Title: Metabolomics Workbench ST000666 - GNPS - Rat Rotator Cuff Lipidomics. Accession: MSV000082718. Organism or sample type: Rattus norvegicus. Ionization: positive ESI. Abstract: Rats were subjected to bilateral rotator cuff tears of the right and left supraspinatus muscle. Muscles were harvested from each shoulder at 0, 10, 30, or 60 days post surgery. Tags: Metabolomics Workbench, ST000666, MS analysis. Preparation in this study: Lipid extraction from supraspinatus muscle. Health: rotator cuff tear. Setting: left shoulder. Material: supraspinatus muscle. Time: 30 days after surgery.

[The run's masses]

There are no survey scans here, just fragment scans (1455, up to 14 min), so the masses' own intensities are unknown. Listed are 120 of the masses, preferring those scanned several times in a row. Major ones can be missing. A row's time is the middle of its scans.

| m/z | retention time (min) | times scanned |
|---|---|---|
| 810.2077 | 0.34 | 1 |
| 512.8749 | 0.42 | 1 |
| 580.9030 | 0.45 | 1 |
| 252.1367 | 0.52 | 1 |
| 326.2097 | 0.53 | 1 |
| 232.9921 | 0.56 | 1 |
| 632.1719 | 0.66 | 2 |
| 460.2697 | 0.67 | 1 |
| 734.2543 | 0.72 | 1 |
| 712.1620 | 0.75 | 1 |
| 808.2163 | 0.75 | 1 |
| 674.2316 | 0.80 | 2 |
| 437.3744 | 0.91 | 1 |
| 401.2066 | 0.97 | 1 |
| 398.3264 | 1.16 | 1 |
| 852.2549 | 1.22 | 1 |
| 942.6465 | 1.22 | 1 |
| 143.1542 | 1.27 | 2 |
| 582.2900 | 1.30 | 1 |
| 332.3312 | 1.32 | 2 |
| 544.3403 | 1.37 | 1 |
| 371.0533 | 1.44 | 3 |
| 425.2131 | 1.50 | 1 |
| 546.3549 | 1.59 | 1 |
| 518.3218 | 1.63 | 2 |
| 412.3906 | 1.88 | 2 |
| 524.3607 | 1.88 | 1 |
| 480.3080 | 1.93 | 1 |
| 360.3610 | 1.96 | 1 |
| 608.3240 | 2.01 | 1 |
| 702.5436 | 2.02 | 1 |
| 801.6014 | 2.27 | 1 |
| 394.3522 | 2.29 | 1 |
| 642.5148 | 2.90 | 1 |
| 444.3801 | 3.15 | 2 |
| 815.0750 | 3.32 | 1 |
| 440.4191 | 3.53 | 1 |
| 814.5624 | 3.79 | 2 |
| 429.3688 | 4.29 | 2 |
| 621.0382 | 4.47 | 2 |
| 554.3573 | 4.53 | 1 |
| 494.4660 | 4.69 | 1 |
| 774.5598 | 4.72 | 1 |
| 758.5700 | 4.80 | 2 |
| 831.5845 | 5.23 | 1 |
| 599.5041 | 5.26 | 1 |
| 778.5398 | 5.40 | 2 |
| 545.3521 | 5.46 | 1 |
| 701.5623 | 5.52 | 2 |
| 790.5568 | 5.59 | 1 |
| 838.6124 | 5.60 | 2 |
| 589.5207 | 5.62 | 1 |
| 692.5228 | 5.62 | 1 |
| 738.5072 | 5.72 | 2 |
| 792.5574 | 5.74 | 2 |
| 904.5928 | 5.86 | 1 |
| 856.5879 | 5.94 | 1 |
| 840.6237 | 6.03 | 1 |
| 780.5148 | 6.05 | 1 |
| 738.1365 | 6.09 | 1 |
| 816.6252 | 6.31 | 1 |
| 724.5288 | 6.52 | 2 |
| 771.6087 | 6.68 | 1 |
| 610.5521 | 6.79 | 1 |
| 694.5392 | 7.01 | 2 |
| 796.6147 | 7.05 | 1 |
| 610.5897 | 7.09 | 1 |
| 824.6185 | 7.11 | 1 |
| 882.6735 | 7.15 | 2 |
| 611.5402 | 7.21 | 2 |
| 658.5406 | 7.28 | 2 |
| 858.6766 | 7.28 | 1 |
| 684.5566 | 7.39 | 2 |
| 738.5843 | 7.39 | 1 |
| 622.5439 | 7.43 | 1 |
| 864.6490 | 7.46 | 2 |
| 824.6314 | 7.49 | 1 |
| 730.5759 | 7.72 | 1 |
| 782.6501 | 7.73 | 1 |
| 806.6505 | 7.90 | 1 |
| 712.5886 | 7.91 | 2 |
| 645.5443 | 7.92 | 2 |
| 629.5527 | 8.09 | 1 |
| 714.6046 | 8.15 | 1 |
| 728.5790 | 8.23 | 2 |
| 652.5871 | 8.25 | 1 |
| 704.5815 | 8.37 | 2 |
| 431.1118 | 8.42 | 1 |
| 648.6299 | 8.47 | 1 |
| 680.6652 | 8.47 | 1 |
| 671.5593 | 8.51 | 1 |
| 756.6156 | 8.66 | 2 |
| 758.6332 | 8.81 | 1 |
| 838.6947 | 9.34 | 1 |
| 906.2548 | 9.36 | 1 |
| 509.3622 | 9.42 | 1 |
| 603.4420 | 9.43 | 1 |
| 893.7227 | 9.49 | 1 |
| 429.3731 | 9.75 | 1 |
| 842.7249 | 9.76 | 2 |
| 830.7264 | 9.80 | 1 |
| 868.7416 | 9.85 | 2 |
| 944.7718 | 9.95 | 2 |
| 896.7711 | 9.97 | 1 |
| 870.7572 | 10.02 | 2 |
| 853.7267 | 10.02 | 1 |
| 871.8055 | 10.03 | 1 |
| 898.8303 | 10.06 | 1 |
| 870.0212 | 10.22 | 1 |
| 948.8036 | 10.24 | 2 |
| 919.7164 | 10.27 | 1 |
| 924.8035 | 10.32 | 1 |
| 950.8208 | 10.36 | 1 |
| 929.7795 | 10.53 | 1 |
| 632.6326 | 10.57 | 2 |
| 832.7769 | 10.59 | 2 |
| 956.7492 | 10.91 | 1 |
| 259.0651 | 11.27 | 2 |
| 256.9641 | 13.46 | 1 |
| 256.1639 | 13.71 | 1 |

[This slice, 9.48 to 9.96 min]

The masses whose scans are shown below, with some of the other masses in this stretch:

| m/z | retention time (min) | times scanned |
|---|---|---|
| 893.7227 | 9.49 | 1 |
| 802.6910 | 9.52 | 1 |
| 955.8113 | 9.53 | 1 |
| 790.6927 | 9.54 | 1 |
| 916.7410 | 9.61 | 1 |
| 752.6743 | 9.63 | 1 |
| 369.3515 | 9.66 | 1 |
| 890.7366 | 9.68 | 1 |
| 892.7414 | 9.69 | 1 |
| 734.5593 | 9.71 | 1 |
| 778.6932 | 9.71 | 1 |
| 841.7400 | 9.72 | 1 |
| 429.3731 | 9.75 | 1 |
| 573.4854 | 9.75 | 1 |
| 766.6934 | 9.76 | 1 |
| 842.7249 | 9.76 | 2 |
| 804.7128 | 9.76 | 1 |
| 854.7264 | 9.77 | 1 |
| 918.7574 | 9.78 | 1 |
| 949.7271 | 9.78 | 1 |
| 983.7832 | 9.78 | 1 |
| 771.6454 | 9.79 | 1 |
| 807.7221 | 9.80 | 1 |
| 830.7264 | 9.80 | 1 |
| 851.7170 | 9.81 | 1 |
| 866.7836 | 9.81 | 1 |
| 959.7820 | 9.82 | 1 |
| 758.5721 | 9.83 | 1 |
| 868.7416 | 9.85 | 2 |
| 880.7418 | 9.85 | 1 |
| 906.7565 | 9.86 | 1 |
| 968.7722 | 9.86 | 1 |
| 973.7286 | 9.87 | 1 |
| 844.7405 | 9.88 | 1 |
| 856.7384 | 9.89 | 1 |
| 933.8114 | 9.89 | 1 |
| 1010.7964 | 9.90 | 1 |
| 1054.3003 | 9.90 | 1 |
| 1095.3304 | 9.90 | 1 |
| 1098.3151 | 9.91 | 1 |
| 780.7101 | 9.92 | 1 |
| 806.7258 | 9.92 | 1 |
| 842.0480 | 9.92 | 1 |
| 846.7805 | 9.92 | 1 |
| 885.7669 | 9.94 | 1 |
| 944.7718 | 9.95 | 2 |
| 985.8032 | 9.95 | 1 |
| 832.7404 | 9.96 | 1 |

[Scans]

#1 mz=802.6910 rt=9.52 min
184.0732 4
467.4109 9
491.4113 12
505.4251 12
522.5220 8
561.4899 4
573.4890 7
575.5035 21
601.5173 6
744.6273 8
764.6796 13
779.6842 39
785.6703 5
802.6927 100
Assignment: Formula only (level 4): ion C50H92NO6+; adduct uncertain.
Assigned peaks:
- 467.4109 C29H55O4+
- 491.4113 C31H55O4+
- 505.4251 C32H57O4+
- 561.4899 C36H65O4+
- 573.4890 C37H65O4+
- 575.5035 C37H67O4+
- 601.5173 C39H69O4+
- 744.6273 C47H84O6+•
- 764.6796 C47H90NO6+ loss of C3H2
- 785.6703 C50H89O6+ loss of NH3
- 802.6927 C50H92NO6+ (precursor)

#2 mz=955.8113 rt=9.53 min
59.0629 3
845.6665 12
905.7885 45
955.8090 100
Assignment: Tentative composition C59H107N2O7+. Another ion of the same compound would help confirm this. Confidence 0.78.
Assigned peaks:
- 905.7885 C55H105N2O7+ loss of C4H2
- 955.8090 C59H107N2O7+ (precursor)

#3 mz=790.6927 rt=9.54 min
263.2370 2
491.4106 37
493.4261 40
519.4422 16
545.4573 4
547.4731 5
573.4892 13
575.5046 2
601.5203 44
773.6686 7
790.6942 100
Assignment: Lipid: TG 46:3 (C49H88O6, [M+NH4]+).
Assigned peaks:
- 263.2370 C18H31O+
- 491.4106 C31H55O4+
- 493.4261 C31H57O4+
- 519.4422 C33H59O4+
- 545.4573 C35H61O4+
- 547.4731 C35H63O4+
- 573.4892 C37H65O4+
- 575.5046 C37H67O4+
- 601.5203 C39H69O4+
- 773.6686 C49H89O6+ loss of NH3
- 790.6942 C49H92NO6+ (precursor)

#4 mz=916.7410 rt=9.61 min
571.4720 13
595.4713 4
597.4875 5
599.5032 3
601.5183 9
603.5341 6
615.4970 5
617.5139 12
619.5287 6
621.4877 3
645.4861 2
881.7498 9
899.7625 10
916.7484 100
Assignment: triacylglycerol; TG 56:10; C59H94O6; [M+NH4]+.
Assigned peaks:
- 571.4720 C37H63O4+
- 595.4713 C39H63O4+
- 597.4875 C39H65O4+
- 599.5032 C39H67O4+
- 601.5183 C39H69O4+
- 603.5341 C39H71O4+
- 615.4970 C39H67O5+
- 617.5139 C39H69O5+
- 619.5287 C39H71O5+
- 621.4877 C41H65O4+
- 645.4861 C43H65O4+
- 916.7484 C59H98NO6+ (precursor)

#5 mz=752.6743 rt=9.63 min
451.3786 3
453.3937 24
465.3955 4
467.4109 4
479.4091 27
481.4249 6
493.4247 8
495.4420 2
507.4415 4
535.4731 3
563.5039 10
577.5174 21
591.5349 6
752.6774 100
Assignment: [M+NH4]+ of TG 43:1, C46H86O6 (rule-based lipid annotation).
Assigned peaks:
- 451.3786 C28H51O4+
- 453.3937 C28H53O4+
- 465.3955 C29H53O4+
- 467.4109 C29H55O4+
- 479.4091 C30H55O4+
- 481.4249 C30H57O4+
- 493.4247 C31H57O4+
- 495.4420 C31H59O4+
- 507.4415 C32H59O4+
- 535.4731 C34H63O4+
- 563.5039 C36H67O4+
- 577.5174 C37H69O4+
- 591.5349 C38H71O4+
- 752.6774 C46H90NO6+ (precursor)

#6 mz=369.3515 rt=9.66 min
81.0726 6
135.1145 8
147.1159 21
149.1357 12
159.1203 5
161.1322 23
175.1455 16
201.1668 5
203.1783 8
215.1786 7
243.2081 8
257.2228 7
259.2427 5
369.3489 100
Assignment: Low-mass fragments fit 161.1322 C12H17+.

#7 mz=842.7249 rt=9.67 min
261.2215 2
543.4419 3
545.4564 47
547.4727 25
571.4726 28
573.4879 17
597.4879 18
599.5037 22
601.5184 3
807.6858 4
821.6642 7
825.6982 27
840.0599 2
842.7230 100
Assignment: [M+NH4]+ of TG 50:5, C53H92O6 (rule-based lipid annotation).
Assigned peaks:
- 261.2215 C18H29O+
- 543.4419 C35H59O4+
- 545.4564 C35H61O4+
- 547.4727 C35H63O4+
- 571.4726 C37H63O4+
- 573.4879 C37H65O4+
- 597.4879 C39H65O4+
- 599.5037 C39H67O4+
- 601.5184 C39H69O4+
- 807.6858 C53H91O5+ loss of H2O + NH3
- 825.6982 C53H93O6+ loss of NH3
- 842.7230 C53H96NO6+ (precursor)

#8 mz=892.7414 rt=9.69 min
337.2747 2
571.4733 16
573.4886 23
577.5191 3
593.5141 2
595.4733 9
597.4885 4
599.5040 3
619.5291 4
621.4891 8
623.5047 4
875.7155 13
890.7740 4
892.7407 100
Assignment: Level 3: TG 54:8 | C57H94O6 | [M+NH4]+.
Assigned peaks:
- 337.2747 C21H37O3+
- 571.4733 C37H63O4+
- 573.4886 C37H65O4+
- 577.5191 C37H69O4+
- 593.5141 C37H69O5+
- 595.4733 C39H63O4+
- 597.4885 C39H65O4+
- 599.5040 C39H67O4+
- 619.5291 C39H71O5+
- 621.4891 C41H65O4+
- 623.5047 C41H67O4+
- 875.7155 C57H95O6+ loss of NH3
- 892.7407 C57H98NO6+ (precursor)

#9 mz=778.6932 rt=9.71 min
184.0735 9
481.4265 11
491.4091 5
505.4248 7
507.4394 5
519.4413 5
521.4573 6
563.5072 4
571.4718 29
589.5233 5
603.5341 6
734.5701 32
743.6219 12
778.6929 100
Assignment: Tentative composition C48H92NO6+.

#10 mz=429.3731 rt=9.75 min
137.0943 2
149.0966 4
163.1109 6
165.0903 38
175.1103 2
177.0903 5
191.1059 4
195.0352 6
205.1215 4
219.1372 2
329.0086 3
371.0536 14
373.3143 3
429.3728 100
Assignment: Likely formula C29H48O2 ([M+H]+, ion C29H49O2+). Confidence 0.80. Class: Prenol lipids.
Chance of each structure for C29H48O2 [M+H]+:
- Cc1c(C)c2c(c(C)c1O)CCC(C)(C=CCC(C)CCCC(C)CCCC(C)C)O2: 25%
- C=C(C)C(CCC(C)CCCC(C)C)CCC1(C)CCc2c(C)c(O)c(C)c(C)c2O1: 3%
- other: 72%
Assigned peaks:
- 149.0966 C10H13O+
- 165.0903 C10H13O2+
- 177.0903 C11H13O2+
- 205.1215 C13H17O2+
- 219.1372 C14H19O2+
- 429.3728 C29H49O2+ (precursor)

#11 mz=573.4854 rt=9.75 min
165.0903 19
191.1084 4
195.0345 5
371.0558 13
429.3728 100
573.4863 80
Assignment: Formula candidates: C32H65N2O6+ 0.27.

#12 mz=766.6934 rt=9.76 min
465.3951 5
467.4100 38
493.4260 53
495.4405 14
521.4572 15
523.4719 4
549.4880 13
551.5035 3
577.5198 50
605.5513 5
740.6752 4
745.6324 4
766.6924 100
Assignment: triacylglycerol; TG 44:1; C47H88O6; [M+NH4]+.
Assigned peaks:
- 465.3951 C29H53O4+
- 467.4100 C29H55O4+
- 493.4260 C31H57O4+
- 495.4405 C31H59O4+
- 521.4572 C33H61O4+
- 523.4719 C33H63O4+
- 549.4880 C35H65O4+
- 551.5035 C35H67O4+
- 577.5198 C37H69O4+
- 605.5513 C39H73O4+
- 740.6752 C45H90NO6+ loss of C2H2
- 766.6924 C47H92NO6+ (precursor)

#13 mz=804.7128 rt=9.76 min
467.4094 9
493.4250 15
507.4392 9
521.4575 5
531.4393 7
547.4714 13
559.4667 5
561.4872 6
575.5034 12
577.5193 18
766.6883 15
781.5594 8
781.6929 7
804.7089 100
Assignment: Level 3: TG 47:3 | C50H90O6 | [M+NH4]+.
Assigned peaks:
- 467.4094 C29H55O4+
- 493.4250 C31H57O4+
- 507.4392 C32H59O4+
- 521.4575 C33H61O4+
- 531.4393 C34H59O4+
- 547.4714 C35H63O4+
- 561.4872 C36H65O4+
- 575.5034 C37H67O4+
- 577.5193 C37H69O4+
- 804.7089 C50H94NO6+ (precursor)

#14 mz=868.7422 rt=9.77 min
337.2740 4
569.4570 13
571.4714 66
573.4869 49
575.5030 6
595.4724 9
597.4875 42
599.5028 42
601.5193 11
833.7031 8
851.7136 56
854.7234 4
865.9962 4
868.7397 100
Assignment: [M+NH4]+ of TG 52:6, C55H94O6 (rule-based lipid annotation).
Assigned peaks:
- 337.2740 C21H37O3+
- 569.4570 C37H61O4+
- 571.4714 C37H63O4+
- 573.4869 C37H65O4+
- 575.5030 C37H67O4+
- 595.4724 C39H63O4+
- 597.4875 C39H65O4+
- 599.5028 C39H67O4+
- 601.5193 C39H69O4+
- 833.7031 C55H93O5+ loss of H2O + NH3
- 851.7136 C55H95O6+ loss of NH3
- 854.7234 C54H96NO6+ loss of CH2
- 868.7397 C55H98NO6+ (precursor)

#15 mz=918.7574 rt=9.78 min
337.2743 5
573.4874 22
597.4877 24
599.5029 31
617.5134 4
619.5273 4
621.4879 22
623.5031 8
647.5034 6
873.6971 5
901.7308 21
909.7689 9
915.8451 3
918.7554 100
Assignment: Lipid: TG 56:9 (C59H96O6, [M+NH4]+).
Assigned peaks:
- 337.2743 C21H37O3+
- 573.4874 C37H65O4+
- 597.4877 C39H65O4+
- 599.5029 C39H67O4+
- 617.5134 C39H69O5+
- 619.5273 C39H71O5+
- 621.4879 C41H65O4+
- 623.5031 C41H67O4+
- 647.5034 C43H67O4+
- 873.6971 C57H93O6+ loss of C2H7N
- 901.7308 C59H97O6+ loss of NH3
- 918.7554 C59H100NO6+ (precursor)

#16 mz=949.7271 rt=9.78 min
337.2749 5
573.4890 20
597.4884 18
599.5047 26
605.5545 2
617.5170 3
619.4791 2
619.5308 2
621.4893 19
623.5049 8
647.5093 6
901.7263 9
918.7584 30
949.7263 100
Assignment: Tentative composition C61H98NaO6+. Confidence 0.76. Class: Glycerolipids.
Assigned peaks:
- 337.2749 C21H37O3+
- 605.5545 C39H73O4+
- 617.5170 C39H69O5+
- 949.7263 C61H98NaO6+ (precursor)

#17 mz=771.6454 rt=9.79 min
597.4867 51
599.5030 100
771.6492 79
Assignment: Tentative composition C47H88NaO6+.
Assigned peaks:
- 597.4867 C37H66NaO4+
- 599.5030 C37H68NaO4+
- 771.6492 C47H88NaO6+ (precursor)

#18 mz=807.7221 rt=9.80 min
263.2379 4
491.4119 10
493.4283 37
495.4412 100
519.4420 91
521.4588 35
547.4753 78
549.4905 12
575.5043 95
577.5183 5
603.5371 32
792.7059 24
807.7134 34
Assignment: Tentative composition C49H95N2O6+. Another ion of the same compound would help confirm this. Confidence 0.52.
Assigned peaks:
- 263.2379 C18H31O+
- 491.4119 C31H55O4+
- 493.4283 C31H57O4+
- 495.4412 C31H59O4+
- 519.4420 C33H59O4+
- 521.4588 C33H61O4+
- 547.4753 C35H63O4+
- 549.4905 C35H65O4+
- 575.5043 C37H67O4+
- 603.5371 C39H71O4+
- 807.7134 C49H95N2O6+ (precursor)

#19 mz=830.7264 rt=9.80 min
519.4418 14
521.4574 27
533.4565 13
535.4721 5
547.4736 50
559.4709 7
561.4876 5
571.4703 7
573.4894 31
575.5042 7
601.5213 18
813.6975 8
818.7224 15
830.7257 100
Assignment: Composition C52H96NO6+; not identified further. Confidence 0.98. Class: Glycerolipids.
Assigned peaks:
- 519.4418 C33H59O4+
- 521.4574 C33H61O4+
- 533.4565 C34H61O4+
- 535.4721 C34H63O4+
- 547.4736 C35H63O4+
- 559.4709 C36H63O4+
- 561.4876 C36H65O4+
- 571.4703 C37H63O4+
- 573.4894 C37H65O4+
- 575.5042 C37H67O4+
- 601.5213 C39H69O4+
- 813.6975 C52H93O6+ loss of NH3
- 830.7257 C52H96NO6+ (precursor)

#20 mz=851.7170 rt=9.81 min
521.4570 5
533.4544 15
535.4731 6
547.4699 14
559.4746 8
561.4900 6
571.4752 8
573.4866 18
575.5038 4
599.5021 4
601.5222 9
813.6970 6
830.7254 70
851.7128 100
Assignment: Elutes with scan 14, and the two masses fit one molecule, C55H94O6, as [M+NH4]+ there and [M+H]+ here. That would make the ion C55H95O6+.
Assigned peaks:
- 521.4570 C33H61O4+
- 533.4544 C34H61O4+
- 535.4731 C34H63O4+
- 547.4699 C35H63O4+
- 559.4746 C36H63O4+
- 561.4900 C36H65O4+
- 571.4752 C37H63O4+
- 573.4866 C37H65O4+
- 575.5038 C37H67O4+
- 599.5021 C39H67O4+
- 601.5222 C39H69O4+
- 813.6970 C52H93O6+ loss of C3H2
- 851.7128 C55H95O6+ (precursor)

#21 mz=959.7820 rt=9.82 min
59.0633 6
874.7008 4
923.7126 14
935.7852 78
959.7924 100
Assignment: Composition C61H103N2O6+; not identified further. Another ion of the same compound would help confirm this.

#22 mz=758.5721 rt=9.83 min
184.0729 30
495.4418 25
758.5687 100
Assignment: PC 34:2, C42H80NO8P, [M+H]+; phosphatidylcholine by its class-specific fragments.
Assigned peaks:
- 184.0729 C5H15NO4P+
- 495.4418 C31H59O4+
- 758.5687 C42H81NO8P+ (precursor)

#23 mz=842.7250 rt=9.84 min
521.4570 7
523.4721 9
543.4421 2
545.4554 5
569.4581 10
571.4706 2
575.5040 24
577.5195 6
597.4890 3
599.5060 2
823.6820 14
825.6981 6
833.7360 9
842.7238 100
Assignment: Lipid: TG 50:5 (C53H92O6, [M+NH4]+).
Assigned peaks:
- 521.4570 C33H61O4+
- 523.4721 C33H63O4+
- 543.4421 C35H59O4+
- 545.4554 C35H61O4+
- 569.4581 C37H61O4+
- 571.4706 C37H63O4+
- 575.5040 C37H67O4+
- 577.5195 C37H69O4+
- 597.4890 C39H65O4+
- 599.5060 C39H67O4+
- 825.6981 C53H93O6+ loss of NH3
- 842.7238 C53H96NO6+ (precursor)

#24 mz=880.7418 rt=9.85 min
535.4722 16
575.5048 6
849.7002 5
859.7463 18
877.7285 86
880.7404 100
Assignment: Composition C56H98NO6+; not identified further.

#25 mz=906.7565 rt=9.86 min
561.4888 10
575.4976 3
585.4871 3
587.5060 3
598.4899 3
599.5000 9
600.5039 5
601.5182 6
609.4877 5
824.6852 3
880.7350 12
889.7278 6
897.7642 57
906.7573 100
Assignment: Tentative composition C58H100NO6+.

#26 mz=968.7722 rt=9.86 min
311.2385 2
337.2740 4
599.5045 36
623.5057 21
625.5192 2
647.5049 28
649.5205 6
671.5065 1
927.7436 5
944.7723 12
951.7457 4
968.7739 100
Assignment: Composition C63H102NO6+; not identified further. Confidence 0.99. Class: Glycerolipids.
Assigned peaks:
- 311.2385 C22H31O+
- 337.2740 C21H37O3+
- 599.5045 C39H67O4+
- 623.5057 C41H67O4+
- 625.5192 C41H69O4+
- 647.5049 C43H67O4+
- 649.5205 C43H69O4+
- 671.5065 C45H67O4+
- 927.7436 C61H99O6+ loss of C2H3N
- 951.7457 C63H99O6+ loss of NH3
- 968.7739 C63H102NO6+ (precursor)

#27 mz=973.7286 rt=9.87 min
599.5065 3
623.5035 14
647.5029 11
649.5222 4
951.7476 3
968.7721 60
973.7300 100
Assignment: Composition C63H98NaO6+; not identified further. Another ion of the same compound would help confirm this.

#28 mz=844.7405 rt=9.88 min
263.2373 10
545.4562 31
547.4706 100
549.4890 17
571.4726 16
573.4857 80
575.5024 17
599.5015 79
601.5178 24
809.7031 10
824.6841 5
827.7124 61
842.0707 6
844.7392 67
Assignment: triacylglycerol; TG 50:4; C53H94O6; [M+NH4]+.
Assigned peaks:
- 263.2373 C18H31O+
- 545.4562 C35H61O4+
- 547.4706 C35H63O4+
- 549.4890 C35H65O4+
- 571.4726 C37H63O4+
- 573.4857 C37H65O4+
- 575.5024 C37H67O4+
- 599.5015 C39H67O4+
- 601.5178 C39H69O4+
- 809.7031 C53H93O5+ loss of H2O + NH3
- 827.7124 C53H95O6+ loss of NH3
- 844.7392 C53H98NO6+ (precursor)

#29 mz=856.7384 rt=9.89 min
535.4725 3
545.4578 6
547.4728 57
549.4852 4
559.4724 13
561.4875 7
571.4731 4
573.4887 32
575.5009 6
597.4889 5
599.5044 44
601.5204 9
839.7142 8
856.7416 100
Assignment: Level 3: TG 51:5 | C54H94O6 | [M+NH4]+.
Assigned peaks:
- 535.4725 C34H63O4+
- 545.4578 C35H61O4+
- 547.4728 C35H63O4+
- 559.4724 C36H63O4+
- 561.4875 C36H65O4+
- 571.4731 C37H63O4+
- 573.4887 C37H65O4+
- 597.4889 C39H65O4+
- 599.5044 C39H67O4+
- 601.5204 C39H69O4+
- 839.7142 C54H95O6+ loss of NH3
- 856.7416 C54H98NO6+ (precursor)

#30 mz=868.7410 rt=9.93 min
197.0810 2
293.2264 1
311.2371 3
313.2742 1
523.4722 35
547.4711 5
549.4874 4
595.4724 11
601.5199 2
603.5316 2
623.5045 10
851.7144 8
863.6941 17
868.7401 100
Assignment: Lipid: TG 52:6 (C55H94O6, [M+NH4]+). Sum composition; the individual chains are not resolved.
Assigned peaks:
- 197.0810 C10H13O4+
- 293.2264 C22H29+
- 311.2371 C22H31O+
- 313.2742 C19H37O3+
- 523.4722 C33H63O4+
- 547.4711 C35H63O4+
- 549.4874 C35H65O4+
- 595.4724 C39H63O4+
- 601.5199 C39H69O4+
- 623.5045 C41H67O4+
- 851.7144 C55H95O6+ loss of NH3
- 868.7401 C55H98NO6+ (precursor)

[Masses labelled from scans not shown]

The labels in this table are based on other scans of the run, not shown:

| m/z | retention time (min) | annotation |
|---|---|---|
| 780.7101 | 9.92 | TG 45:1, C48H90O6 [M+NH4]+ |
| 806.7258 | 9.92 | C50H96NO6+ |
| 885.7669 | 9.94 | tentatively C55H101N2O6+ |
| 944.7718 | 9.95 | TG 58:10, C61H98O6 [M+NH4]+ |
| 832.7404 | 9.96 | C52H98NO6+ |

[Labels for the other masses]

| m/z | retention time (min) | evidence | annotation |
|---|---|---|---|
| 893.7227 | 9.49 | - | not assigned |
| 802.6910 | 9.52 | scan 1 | C50H92NO6+ |
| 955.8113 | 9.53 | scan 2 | tentatively C59H107N2O7+ |
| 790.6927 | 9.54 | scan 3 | TG 46:3, C49H88O6 [M+NH4]+ |
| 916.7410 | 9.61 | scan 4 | TG 56:10, C59H94O6 [M+NH4]+ |
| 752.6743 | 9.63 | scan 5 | TG 43:1, C46H86O6 [M+NH4]+ |
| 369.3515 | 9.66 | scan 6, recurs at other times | not assigned (perhaps background, or a peak's tail) |
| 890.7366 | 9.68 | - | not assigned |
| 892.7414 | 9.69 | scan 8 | TG 54:8, C57H94O6 [M+NH4]+ |
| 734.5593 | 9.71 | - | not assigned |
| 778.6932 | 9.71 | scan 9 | tentatively C48H92NO6+ |
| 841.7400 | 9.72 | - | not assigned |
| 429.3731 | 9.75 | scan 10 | probably C29H48O2 [M+H]+ |
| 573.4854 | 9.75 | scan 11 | not assigned |
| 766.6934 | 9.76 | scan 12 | TG 44:1, C47H88O6 [M+NH4]+ |
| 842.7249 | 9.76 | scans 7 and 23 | TG 50:5, C53H92O6 [M+NH4]+ |
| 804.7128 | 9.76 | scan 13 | TG 47:3, C50H90O6 [M+NH4]+ |
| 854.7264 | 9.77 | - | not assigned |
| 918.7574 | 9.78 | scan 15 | TG 56:9, C59H96O6 [M+NH4]+ |
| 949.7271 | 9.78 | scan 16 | tentatively C61H98NaO6+ |
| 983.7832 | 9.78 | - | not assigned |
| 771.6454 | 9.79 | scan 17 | tentatively C47H88NaO6+ |
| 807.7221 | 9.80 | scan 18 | tentatively C49H95N2O6+ |
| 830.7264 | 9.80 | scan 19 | C52H96NO6+ |
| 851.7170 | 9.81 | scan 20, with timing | probably [M+H]+ of the molecule that gives 868.7416 (TG 52:6) |
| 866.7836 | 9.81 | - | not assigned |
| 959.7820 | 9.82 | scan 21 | probably C61H103N2O6+ |
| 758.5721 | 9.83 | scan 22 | PC 34:2, C42H80NO8P [M+H]+ |
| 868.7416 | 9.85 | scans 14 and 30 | TG 52:6, C55H94O6 [M+NH4]+ |
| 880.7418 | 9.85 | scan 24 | probably C56H98NO6+ |
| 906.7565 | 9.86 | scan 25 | tentatively C58H100NO6+ |
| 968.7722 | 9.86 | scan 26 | C63H102NO6+ |
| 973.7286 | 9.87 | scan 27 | probably C63H98NaO6+ |
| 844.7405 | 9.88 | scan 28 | TG 50:4, C53H94O6 [M+NH4]+ |
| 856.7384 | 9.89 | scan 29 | TG 51:5, C54H94O6 [M+NH4]+ |
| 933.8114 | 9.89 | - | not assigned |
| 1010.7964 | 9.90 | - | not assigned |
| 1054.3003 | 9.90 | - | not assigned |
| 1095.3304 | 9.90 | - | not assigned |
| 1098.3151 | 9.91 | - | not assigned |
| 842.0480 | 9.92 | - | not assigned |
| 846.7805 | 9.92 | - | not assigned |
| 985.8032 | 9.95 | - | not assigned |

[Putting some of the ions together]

- At 9.85 min, 2 masses probably come from one molecule, TG 52:6 (C55H94O6): 868.7416 [M+NH4]+ and 851.7170 [M+H]+.